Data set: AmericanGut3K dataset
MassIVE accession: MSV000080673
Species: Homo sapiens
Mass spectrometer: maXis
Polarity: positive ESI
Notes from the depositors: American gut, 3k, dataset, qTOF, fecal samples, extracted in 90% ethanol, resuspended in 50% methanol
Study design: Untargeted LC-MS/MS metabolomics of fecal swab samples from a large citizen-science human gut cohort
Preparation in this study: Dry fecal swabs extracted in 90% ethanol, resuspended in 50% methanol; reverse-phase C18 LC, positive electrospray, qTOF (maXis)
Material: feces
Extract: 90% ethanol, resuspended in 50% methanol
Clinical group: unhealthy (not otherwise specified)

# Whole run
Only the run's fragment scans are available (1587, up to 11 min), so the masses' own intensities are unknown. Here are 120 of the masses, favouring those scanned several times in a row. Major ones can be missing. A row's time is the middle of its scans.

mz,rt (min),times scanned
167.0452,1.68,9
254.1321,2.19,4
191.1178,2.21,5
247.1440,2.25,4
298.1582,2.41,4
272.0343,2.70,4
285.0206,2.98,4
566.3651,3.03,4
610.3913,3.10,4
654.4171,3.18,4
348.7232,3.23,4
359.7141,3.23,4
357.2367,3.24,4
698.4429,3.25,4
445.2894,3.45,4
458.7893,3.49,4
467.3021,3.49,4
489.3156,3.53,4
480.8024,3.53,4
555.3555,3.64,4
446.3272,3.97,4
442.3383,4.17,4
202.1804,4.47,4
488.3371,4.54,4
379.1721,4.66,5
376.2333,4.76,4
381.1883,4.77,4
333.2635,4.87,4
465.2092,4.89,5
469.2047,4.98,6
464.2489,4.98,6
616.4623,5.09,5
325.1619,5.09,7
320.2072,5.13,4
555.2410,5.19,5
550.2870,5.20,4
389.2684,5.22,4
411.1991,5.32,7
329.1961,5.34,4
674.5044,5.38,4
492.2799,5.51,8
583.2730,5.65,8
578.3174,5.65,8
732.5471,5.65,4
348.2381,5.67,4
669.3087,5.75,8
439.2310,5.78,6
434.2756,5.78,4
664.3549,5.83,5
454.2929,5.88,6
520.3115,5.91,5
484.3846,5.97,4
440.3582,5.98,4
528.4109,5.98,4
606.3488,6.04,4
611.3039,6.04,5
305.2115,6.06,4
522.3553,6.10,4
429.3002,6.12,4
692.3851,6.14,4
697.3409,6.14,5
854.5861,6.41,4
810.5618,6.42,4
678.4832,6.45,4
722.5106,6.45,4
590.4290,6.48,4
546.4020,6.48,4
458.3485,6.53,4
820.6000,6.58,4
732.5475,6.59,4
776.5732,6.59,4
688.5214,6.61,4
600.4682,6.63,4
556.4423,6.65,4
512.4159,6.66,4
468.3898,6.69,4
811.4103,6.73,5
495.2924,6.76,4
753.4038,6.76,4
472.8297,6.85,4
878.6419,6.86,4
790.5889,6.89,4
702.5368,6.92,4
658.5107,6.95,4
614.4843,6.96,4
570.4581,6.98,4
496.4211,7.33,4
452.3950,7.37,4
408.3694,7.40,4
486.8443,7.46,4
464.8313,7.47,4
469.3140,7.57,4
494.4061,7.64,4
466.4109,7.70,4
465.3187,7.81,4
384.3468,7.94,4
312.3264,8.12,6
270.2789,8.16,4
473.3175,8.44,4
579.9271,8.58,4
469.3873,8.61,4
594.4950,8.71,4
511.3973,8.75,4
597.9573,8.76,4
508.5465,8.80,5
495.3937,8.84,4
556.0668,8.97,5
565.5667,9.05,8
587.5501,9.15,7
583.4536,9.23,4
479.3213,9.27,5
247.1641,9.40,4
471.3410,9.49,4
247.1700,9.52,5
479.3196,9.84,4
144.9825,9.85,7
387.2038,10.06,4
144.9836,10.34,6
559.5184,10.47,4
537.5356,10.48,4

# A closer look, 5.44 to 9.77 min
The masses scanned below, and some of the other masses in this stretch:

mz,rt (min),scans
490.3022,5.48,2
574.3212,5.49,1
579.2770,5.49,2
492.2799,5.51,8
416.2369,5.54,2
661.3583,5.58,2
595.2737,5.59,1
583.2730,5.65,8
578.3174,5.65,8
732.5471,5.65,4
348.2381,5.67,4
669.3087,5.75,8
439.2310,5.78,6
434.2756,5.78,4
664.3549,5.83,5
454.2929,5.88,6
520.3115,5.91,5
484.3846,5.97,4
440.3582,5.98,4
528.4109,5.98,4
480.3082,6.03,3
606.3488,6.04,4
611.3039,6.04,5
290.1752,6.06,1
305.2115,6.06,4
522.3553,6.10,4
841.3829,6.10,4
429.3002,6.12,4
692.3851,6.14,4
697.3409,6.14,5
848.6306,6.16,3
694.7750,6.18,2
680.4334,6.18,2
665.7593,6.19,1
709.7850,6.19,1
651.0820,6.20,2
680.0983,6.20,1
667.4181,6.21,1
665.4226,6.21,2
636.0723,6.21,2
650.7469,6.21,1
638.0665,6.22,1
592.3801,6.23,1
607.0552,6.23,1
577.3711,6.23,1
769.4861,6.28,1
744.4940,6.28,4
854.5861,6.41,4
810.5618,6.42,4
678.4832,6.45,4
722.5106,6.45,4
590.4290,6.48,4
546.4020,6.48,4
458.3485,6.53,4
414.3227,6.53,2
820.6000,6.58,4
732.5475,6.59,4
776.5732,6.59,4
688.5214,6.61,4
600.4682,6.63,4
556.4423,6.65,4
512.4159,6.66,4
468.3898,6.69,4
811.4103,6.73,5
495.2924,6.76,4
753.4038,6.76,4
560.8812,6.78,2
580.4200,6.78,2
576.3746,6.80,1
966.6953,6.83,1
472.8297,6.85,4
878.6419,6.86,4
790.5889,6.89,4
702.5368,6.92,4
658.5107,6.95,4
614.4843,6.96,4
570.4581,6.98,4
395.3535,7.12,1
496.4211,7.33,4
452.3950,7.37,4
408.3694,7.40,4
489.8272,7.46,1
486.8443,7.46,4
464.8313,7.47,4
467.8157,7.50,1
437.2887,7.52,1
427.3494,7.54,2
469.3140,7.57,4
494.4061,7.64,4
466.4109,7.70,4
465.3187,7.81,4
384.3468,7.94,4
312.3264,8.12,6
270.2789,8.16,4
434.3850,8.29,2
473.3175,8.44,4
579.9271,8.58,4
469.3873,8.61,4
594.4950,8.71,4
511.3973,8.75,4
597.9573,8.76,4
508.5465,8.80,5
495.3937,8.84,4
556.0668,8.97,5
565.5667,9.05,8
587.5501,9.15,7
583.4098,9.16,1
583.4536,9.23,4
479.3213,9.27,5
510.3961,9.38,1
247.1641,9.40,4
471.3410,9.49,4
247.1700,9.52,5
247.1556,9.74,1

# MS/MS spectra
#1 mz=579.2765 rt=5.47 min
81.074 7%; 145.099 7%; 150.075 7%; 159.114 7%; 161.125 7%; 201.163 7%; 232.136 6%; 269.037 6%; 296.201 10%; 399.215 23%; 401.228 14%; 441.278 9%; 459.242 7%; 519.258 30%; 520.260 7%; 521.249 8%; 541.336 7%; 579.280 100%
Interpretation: Ion formula probably C28H44NaO11+.

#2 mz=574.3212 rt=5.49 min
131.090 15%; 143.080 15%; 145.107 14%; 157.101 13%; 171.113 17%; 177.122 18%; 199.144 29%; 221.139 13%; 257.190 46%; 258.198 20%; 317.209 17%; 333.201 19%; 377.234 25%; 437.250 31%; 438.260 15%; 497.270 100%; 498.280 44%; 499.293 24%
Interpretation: Ion formula probably C28H48NO11+. A better scan would help confirm this.

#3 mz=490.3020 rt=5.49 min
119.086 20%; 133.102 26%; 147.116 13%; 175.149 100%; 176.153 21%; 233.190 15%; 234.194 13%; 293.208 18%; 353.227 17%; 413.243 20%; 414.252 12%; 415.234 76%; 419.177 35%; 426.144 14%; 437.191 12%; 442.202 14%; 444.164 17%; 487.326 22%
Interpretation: Ion formula probably C24H44NO9+. A better scan would help confirm this.

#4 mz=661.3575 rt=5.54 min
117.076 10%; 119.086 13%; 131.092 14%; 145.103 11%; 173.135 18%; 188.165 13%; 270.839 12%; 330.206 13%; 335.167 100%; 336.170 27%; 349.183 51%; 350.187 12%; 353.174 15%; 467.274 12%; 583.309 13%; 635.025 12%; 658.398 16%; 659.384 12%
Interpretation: Ion formula probably C36H53O11+.

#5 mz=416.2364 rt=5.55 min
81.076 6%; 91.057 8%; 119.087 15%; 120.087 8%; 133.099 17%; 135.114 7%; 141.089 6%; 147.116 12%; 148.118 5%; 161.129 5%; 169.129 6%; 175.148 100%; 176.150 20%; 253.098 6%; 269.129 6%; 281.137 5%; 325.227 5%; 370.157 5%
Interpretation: C23H34N3O2S+; most likely C23H33N3O2S as [M+H]+. No structure assigned.
Peak assignments: 91.057: C4H11S+; 147.116: C11H15+; 161.129: C7H17N2O2+; 175.148: C13H19+; 253.098: C15H13N2O2+; 269.129: C16H17N2O2+; 281.137: C19H21S+; 325.227: C21H29N2O+ (loss of C2H5NOS)
Ranked candidates for C23H33N3O2S [M+H]+: Cc1cc(C(C)(C)C)cc(C)c1CN1CCN(c2ccc(S(N)(=O)=O)cc2)CC1, p=18%; other, p=82%

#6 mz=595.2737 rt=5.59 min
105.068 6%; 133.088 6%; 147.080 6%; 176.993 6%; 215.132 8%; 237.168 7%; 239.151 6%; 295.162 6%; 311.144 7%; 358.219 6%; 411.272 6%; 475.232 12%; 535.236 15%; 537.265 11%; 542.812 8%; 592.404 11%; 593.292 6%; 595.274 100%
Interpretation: Ion formula probably C28H44NaO12+. A better scan would help confirm this.

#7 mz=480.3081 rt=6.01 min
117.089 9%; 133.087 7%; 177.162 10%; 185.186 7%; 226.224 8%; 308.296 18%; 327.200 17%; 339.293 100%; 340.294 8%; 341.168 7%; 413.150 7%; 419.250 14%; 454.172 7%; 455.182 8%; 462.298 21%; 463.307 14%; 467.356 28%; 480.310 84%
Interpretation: The ion is C23H47NO7P+. A better scan would help confirm this.

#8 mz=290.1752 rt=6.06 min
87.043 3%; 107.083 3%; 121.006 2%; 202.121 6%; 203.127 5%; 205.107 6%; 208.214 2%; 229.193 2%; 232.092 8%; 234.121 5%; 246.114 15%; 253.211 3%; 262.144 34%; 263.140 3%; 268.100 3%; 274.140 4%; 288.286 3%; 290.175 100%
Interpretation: Ion formula probably C17H24NO3+.

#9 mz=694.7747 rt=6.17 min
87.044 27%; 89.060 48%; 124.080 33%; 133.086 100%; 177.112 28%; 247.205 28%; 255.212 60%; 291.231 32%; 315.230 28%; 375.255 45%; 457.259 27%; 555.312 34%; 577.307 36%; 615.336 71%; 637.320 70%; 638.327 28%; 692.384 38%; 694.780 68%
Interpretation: Small ions: 89.060 C4H9O2+, 87.044 C4H7O2+. Possible markers: 89.060 (polyethylene glycol unit). Formula: undetermined. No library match.

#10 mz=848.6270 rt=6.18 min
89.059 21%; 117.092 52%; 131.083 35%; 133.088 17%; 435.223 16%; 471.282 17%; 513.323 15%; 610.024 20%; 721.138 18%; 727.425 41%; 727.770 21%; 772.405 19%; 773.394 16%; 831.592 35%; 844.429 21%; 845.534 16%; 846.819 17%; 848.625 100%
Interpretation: Ion formula probably C42H90NO15+. A better scan would help confirm this. Some main peaks are unassigned, so the spectrum may be mixed.

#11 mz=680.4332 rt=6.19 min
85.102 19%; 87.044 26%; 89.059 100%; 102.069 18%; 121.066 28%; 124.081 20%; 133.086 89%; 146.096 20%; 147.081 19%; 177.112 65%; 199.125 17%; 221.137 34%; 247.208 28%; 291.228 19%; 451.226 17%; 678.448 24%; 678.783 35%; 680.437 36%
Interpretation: Small ions: 146.096 C10H12N+, 89.059 C4H9O2+, 87.044 C4H7O2+. Possible markers: 89.059 (polyethylene glycol unit). Formula: undetermined. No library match.

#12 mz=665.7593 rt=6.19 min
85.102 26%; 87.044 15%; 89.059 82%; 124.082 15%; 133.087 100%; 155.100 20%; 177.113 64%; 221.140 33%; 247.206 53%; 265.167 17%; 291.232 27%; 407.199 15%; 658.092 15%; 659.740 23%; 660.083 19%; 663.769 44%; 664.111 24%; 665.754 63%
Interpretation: Small ions: 89.059 C4H9O2+, 87.044 C4H7O2+, 85.102 C6H13+. Possible markers: 89.059 (polyethylene glycol unit). Formula: undetermined. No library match.

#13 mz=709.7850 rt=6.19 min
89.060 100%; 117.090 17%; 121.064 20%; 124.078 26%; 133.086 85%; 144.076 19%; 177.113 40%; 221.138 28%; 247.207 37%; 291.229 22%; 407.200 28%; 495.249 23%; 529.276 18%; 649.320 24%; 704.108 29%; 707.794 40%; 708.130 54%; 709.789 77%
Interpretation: Small ions: 89.060 C4H9O2+. Possible markers: 89.060 (polyethylene glycol unit). Formula: undetermined. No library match.

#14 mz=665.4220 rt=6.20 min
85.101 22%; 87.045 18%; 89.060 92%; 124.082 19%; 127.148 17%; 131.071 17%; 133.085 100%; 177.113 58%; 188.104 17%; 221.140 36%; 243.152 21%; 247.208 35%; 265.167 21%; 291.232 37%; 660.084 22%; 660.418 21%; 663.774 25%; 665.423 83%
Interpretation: Small ions: 131.071 C6H11O3+, 127.148 C9H19+, 89.060 C4H9O2+, 87.045 C4H7O2+, 85.101 C6H13+. Possible markers: 89.060 (polyethylene glycol unit). Formula: undetermined. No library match.

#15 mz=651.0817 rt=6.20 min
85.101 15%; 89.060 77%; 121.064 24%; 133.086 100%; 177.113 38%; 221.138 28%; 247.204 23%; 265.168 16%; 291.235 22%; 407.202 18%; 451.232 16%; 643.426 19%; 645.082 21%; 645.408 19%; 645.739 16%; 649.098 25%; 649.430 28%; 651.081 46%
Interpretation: Small ions: 89.060 C4H9O2+, 85.101 C6H13+. Possible markers: 89.060 (polyethylene glycol unit). Formula: undetermined. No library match.

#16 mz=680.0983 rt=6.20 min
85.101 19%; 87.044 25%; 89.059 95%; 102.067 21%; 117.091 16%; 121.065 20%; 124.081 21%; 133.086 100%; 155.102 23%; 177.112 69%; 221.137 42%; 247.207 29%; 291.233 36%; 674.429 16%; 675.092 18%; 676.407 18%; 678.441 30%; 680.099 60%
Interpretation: Small ions: 121.065 C8H9O+, 117.091 C6H13O2+, 89.059 C4H9O2+, 87.044 C4H7O2+, 85.101 C6H13+. Possible markers: 89.059 (polyethylene glycol unit). Formula: undetermined. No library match.

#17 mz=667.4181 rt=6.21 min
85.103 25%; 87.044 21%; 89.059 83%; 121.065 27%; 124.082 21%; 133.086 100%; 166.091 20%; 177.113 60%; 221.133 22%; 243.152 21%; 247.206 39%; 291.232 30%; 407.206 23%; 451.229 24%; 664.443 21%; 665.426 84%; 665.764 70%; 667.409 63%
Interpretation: Small ions: 121.065 C8H9O+, 89.059 C4H9O2+, 87.044 C4H7O2+. Possible markers: 89.059 (polyethylene glycol unit). Formula: undetermined. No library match.

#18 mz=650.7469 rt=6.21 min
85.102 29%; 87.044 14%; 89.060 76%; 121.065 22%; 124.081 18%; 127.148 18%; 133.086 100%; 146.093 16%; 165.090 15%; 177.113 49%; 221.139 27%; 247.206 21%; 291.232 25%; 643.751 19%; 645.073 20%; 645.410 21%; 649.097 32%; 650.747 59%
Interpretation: Small ions: 127.148 C9H19+, 121.065 C8H9O+, 89.060 C4H9O2+, 87.044 C4H7O2+, 85.102 C6H13+. Possible markers: 89.060 (polyethylene glycol unit). Formula: undetermined. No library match.

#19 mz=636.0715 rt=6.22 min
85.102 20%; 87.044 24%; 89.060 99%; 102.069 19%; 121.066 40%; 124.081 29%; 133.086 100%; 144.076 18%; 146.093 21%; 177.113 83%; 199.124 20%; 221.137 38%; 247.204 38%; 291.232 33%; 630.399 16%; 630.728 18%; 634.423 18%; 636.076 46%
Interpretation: Small ions: 89.060 C4H9O2+, 87.044 C4H7O2+, 85.102 C6H13+. Possible markers: 89.060 (polyethylene glycol unit). Formula: undetermined. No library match.

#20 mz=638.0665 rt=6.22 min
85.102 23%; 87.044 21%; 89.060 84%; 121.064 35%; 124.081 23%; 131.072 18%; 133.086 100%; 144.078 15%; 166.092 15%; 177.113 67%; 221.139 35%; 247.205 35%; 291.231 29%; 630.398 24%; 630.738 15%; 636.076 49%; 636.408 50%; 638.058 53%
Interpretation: Small ions: 89.060 C4H9O2+, 87.044 C4H7O2+, 85.102 C6H13+. Possible markers: 89.060 (polyethylene glycol unit). Formula: undetermined. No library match.

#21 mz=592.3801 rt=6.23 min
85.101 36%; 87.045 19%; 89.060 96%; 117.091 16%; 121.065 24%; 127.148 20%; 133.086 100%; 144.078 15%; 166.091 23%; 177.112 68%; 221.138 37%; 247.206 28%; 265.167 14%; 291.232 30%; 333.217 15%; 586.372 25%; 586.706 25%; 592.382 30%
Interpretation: Small ions: 127.148 C9H19+, 89.060 C4H9O2+, 85.101 C6H13+. Possible markers: 89.060 (polyethylene glycol unit). Formula: undetermined. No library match.

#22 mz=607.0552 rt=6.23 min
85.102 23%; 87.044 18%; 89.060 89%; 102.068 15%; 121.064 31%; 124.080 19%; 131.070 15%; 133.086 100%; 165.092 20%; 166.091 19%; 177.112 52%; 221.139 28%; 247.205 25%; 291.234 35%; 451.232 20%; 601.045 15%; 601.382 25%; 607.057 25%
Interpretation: Small ions: 89.060 C4H9O2+, 87.044 C4H7O2+, 85.102 C6H13+. Possible markers: 89.060 (polyethylene glycol unit). Formula: undetermined. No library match.

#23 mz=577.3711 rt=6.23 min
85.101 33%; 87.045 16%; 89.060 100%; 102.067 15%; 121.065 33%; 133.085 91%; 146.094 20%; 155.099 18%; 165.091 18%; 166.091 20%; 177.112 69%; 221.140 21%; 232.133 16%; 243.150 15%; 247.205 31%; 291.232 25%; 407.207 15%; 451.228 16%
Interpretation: Ion formula probably C31H54NaO8+. Another ion of the same compound would help confirm this.
Peak assignments: 85.101: C6H13+; 87.045: C4H7O2+; 121.065: C8H9O+; 165.091: C10H13O2+; 247.205: C17H27O+; 291.232: C19H31O2+; 451.228: C22H36NaO8+

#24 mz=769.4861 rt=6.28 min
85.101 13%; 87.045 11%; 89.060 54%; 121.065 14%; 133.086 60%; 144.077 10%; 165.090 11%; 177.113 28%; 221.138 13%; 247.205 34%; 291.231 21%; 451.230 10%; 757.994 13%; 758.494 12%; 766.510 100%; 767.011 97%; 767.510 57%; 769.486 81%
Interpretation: Small ions: 121.065 C8H9O+, 89.060 C4H9O2+, 87.045 C4H7O2+, 85.101 C6H13+. Possible markers: 89.060 (polyethylene glycol unit). Formula: undetermined. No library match.

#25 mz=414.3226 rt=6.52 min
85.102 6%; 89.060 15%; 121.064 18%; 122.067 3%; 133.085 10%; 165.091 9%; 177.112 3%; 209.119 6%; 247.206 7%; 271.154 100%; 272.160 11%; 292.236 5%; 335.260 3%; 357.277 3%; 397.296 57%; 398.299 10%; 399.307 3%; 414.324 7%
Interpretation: [M+NH4]+ of C23H40O5; a weak lead is CCCCCCC(C)(C)c1ccc(OCCOCCOCCOCCO)cc1 or something close to it.
Peak assignments: 85.102: C6H13+; 121.064: C8H9O+; 165.091: C10H13O2+; 271.154: C14H23O5+; 397.296: C23H41O5+ (loss of NH3); 414.324: C23H44NO5+ precursor
Ranked candidates for C23H40O5 [M+NH4]+: CCCCCCC(C)(C)c1ccc(OCCOCCOCCOCCO)cc1, p=41%; other, p=59%

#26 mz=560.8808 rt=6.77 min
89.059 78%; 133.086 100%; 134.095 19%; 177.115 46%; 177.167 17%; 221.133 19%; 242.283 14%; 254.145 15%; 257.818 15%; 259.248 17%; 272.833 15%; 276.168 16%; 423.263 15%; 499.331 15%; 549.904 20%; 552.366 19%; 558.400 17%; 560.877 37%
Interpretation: Small ions: 89.059 C4H9O2+. Possible markers: 89.059 (polyethylene glycol unit). Formula: undetermined. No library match.

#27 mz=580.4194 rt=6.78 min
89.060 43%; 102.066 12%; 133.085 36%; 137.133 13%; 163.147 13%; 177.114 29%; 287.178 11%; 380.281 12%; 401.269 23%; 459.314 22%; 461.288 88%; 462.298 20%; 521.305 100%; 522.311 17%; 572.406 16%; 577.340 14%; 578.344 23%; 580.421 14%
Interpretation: Ion formula probably C33H58NO7+. Some main peaks are unassigned, so the spectrum may be mixed.

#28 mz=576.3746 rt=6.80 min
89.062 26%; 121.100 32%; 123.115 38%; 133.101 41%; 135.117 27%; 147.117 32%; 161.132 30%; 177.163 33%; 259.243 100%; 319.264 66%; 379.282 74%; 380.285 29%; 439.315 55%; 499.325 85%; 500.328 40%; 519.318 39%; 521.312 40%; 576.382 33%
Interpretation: Small ions: 161.132 C12H17+, 147.117 C11H15+, 135.117 C10H15+. Formula: undetermined. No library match.

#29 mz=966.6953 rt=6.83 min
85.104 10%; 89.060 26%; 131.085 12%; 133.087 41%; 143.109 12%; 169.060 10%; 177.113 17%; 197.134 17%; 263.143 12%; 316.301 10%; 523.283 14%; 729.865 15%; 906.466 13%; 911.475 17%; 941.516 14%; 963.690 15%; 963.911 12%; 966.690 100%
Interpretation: The ion is C47H100NO18+. A better scan would help confirm this.

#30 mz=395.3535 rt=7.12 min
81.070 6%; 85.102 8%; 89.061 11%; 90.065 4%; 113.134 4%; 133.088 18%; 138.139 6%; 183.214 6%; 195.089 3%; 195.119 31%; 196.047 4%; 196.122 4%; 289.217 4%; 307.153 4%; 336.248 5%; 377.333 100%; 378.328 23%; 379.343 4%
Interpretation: Losses from the precursor: NH3 to 378.328. Small ions: 81.070 C6H9+. Formula: undetermined. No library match.

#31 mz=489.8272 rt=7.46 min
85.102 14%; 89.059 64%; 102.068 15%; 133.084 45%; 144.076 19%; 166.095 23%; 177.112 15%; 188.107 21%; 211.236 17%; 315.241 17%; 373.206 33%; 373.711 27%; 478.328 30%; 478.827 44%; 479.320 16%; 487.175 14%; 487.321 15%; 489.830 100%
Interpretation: Small ions: 144.076 C5H10N3O2+, 89.059 C4H9O2+. Possible markers: 89.059 (polyethylene glycol unit). Formula: undetermined. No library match.

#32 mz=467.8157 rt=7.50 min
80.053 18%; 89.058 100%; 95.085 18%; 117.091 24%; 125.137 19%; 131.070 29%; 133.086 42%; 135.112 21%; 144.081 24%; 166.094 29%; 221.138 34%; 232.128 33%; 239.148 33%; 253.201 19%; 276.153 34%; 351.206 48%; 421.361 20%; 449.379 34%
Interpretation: Small ions: 144.081 C10H10N+, 135.112 C5H15N2O2+, 117.091 C6H13O2+, 95.085 C7H11+. Formula: undetermined. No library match.

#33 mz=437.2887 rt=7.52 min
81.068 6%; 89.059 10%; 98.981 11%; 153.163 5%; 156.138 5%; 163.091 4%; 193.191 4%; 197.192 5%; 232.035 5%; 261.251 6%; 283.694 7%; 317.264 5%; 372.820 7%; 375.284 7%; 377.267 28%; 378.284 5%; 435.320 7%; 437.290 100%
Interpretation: Ion formula probably C23H42NaO6+. A better scan would help confirm this.

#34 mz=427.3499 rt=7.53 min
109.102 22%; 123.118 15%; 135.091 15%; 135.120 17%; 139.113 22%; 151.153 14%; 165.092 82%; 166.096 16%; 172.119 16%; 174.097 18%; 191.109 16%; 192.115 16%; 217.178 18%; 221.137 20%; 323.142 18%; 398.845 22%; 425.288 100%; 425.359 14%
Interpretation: Small ions: 165.092 C10H13O2+, 135.091 C8H11N2+, 109.102 C8H13+. Formula: undetermined. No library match.

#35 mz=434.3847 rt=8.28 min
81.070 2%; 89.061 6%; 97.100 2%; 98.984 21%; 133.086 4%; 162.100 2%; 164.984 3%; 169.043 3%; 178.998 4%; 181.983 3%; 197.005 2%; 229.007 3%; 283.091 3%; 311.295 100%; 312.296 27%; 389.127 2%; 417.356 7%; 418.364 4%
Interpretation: The ion is C24H52NO5+. Some main peaks are unassigned, so the spectrum may be mixed.

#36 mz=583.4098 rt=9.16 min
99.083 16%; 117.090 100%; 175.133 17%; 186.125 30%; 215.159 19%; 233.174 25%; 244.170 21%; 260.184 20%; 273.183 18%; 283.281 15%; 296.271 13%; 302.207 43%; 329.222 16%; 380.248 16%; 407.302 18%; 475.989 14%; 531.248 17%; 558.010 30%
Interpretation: Ranked ion formulas (unconfirmed): C35H55N2O5+ 0.15. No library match.

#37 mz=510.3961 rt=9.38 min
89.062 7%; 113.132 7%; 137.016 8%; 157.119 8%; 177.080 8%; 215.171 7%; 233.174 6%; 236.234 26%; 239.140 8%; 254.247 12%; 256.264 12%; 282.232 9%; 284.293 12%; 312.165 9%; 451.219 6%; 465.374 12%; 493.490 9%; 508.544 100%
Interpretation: Losses from the precursor: CH3NO to 465.374. Small ions: 113.132 C8H17+. Formula: undetermined. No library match.

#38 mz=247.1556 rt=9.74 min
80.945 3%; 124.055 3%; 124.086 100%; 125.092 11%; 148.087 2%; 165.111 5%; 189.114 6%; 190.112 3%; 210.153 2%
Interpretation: Small ions: 124.086 C6H10N3+. Ranked ion formulas (unconfirmed): C13H19N4O+ 0.14. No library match.

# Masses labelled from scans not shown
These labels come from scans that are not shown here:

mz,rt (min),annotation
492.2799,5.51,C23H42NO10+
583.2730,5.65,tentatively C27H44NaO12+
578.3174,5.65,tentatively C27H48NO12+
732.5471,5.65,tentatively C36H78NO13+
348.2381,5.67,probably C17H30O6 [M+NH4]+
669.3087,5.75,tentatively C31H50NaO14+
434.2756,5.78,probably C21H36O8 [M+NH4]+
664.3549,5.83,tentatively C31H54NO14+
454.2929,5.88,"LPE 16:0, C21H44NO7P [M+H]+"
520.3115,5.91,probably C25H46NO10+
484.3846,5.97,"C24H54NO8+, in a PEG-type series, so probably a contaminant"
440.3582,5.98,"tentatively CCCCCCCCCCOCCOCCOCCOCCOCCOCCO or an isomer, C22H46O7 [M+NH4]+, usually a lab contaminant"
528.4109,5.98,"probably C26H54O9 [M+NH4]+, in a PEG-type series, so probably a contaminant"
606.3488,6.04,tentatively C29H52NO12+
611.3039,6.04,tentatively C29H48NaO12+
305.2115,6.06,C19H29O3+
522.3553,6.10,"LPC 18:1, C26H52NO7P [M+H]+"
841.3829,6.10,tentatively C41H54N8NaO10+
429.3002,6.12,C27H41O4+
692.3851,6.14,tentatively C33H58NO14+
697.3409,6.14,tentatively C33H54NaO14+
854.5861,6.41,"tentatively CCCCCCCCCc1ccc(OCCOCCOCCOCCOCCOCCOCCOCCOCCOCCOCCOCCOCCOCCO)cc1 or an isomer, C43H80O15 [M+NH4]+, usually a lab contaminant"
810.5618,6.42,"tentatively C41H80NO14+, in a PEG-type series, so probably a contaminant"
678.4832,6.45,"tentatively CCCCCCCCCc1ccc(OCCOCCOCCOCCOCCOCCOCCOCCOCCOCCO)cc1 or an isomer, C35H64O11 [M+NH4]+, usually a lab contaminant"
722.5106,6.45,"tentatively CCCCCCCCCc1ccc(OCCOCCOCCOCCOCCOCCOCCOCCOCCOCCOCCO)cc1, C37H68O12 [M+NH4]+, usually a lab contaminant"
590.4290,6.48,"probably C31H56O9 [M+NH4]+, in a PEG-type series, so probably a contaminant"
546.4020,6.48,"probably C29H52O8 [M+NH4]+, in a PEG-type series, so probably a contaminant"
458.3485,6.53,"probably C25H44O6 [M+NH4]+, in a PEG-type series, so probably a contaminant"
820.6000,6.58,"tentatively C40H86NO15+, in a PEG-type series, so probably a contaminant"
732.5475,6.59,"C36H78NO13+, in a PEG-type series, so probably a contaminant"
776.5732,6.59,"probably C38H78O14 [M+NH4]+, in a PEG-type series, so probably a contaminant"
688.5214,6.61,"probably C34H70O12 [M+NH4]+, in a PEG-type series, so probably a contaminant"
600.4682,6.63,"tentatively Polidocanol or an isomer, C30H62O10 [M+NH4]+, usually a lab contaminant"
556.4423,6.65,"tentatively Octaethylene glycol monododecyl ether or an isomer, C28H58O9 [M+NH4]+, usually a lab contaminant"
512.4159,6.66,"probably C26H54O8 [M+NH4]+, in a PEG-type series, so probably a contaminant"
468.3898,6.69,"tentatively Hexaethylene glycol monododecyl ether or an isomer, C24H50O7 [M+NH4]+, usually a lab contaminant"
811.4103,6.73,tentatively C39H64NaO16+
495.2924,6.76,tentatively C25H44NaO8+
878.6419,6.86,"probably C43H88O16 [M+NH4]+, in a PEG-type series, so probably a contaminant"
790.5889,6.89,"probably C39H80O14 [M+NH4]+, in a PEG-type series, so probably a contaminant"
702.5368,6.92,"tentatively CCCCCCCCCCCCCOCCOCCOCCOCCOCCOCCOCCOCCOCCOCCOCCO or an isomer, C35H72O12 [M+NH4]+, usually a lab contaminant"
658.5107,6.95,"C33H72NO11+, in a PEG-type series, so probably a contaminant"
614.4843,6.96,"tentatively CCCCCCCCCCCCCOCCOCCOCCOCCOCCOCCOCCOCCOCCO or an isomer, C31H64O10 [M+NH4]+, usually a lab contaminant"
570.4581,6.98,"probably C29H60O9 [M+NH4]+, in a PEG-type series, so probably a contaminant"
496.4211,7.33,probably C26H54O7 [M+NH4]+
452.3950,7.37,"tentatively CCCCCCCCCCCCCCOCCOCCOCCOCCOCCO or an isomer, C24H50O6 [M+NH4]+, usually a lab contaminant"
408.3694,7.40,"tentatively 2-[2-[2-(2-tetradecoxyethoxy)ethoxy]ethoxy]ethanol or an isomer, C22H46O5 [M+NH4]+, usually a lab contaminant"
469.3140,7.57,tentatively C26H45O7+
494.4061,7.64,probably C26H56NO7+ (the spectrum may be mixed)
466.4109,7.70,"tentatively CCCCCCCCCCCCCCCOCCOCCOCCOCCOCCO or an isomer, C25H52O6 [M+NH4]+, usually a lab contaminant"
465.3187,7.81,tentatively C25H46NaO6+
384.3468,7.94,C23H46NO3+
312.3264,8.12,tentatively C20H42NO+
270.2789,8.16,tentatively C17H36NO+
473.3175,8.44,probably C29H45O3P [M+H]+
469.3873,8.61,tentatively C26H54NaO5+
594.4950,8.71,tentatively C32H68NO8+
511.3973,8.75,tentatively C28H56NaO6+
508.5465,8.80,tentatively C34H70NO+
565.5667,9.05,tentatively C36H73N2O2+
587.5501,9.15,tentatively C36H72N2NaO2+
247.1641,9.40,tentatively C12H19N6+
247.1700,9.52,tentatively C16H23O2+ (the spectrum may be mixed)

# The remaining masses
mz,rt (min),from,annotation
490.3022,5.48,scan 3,tentatively C24H44NO9+
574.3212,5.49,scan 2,tentatively C28H48NO11+
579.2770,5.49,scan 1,tentatively C28H44NaO11+
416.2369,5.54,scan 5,probably C23H33N3O2S [M+H]+
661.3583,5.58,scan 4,tentatively C36H53O11+
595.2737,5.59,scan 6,tentatively C28H44NaO12+
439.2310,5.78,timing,probably [M+Na]+ of the molecule that gives 434.2756 (C21H36O8)
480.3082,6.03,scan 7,probably C23H47NO7P+
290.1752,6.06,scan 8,tentatively C17H24NO3+
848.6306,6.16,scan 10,tentatively C42H90NO15+ (the spectrum may be mixed)
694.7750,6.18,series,"probably a PEG-type polymer or detergent, one of a series 44.026 Da apart in neutral mass"
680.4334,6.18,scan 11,unknown
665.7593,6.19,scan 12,unknown
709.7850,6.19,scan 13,unknown
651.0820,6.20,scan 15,unknown
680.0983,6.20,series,"probably a PEG-type polymer or detergent, one of a series 44.026 Da apart in neutral mass"
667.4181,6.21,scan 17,unknown
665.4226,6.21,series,"probably a PEG-type polymer or detergent, one of a series 44.026 Da apart in neutral mass"
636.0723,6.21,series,"probably a PEG-type polymer or detergent, one of a series 44.026 Da apart in neutral mass"
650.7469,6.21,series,"probably a PEG-type polymer or detergent, one of a series 44.026 Da apart in neutral mass"
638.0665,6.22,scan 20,unknown
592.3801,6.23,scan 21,unknown
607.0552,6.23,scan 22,unknown
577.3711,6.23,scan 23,tentatively C31H54NaO8+
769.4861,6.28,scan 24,unknown
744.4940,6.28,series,"probably a PEG-type polymer or detergent, one of a series 44.026 Da apart in neutral mass"
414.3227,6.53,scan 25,"tentatively CCCCCCC(C)(C)c1ccc(OCCOCCOCCOCCO)cc1 or an isomer, C23H40O5 [M+NH4]+, usually a lab contaminant"
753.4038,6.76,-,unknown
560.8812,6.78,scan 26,unknown
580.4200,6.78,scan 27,tentatively C33H58NO7+ (the spectrum may be mixed)
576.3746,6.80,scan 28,unknown
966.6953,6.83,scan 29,probably C47H100NO18+
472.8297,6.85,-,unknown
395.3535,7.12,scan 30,unknown
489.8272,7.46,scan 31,unknown
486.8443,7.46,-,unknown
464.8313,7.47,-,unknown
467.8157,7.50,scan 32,unknown
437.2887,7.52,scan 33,tentatively C23H42NaO6+
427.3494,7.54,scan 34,unknown
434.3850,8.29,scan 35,probably C24H52NO5+ (the spectrum may be mixed)
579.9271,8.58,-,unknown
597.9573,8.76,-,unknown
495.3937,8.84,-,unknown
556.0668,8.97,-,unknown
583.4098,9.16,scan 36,unknown
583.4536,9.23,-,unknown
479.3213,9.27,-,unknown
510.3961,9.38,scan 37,unknown
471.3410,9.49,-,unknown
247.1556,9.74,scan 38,unknown

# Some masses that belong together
- At 5.78 min, 2 masses probably come from one molecule, C21H36O8: 434.2756 [M+NH4]+ and 439.2310 [M+Na]+.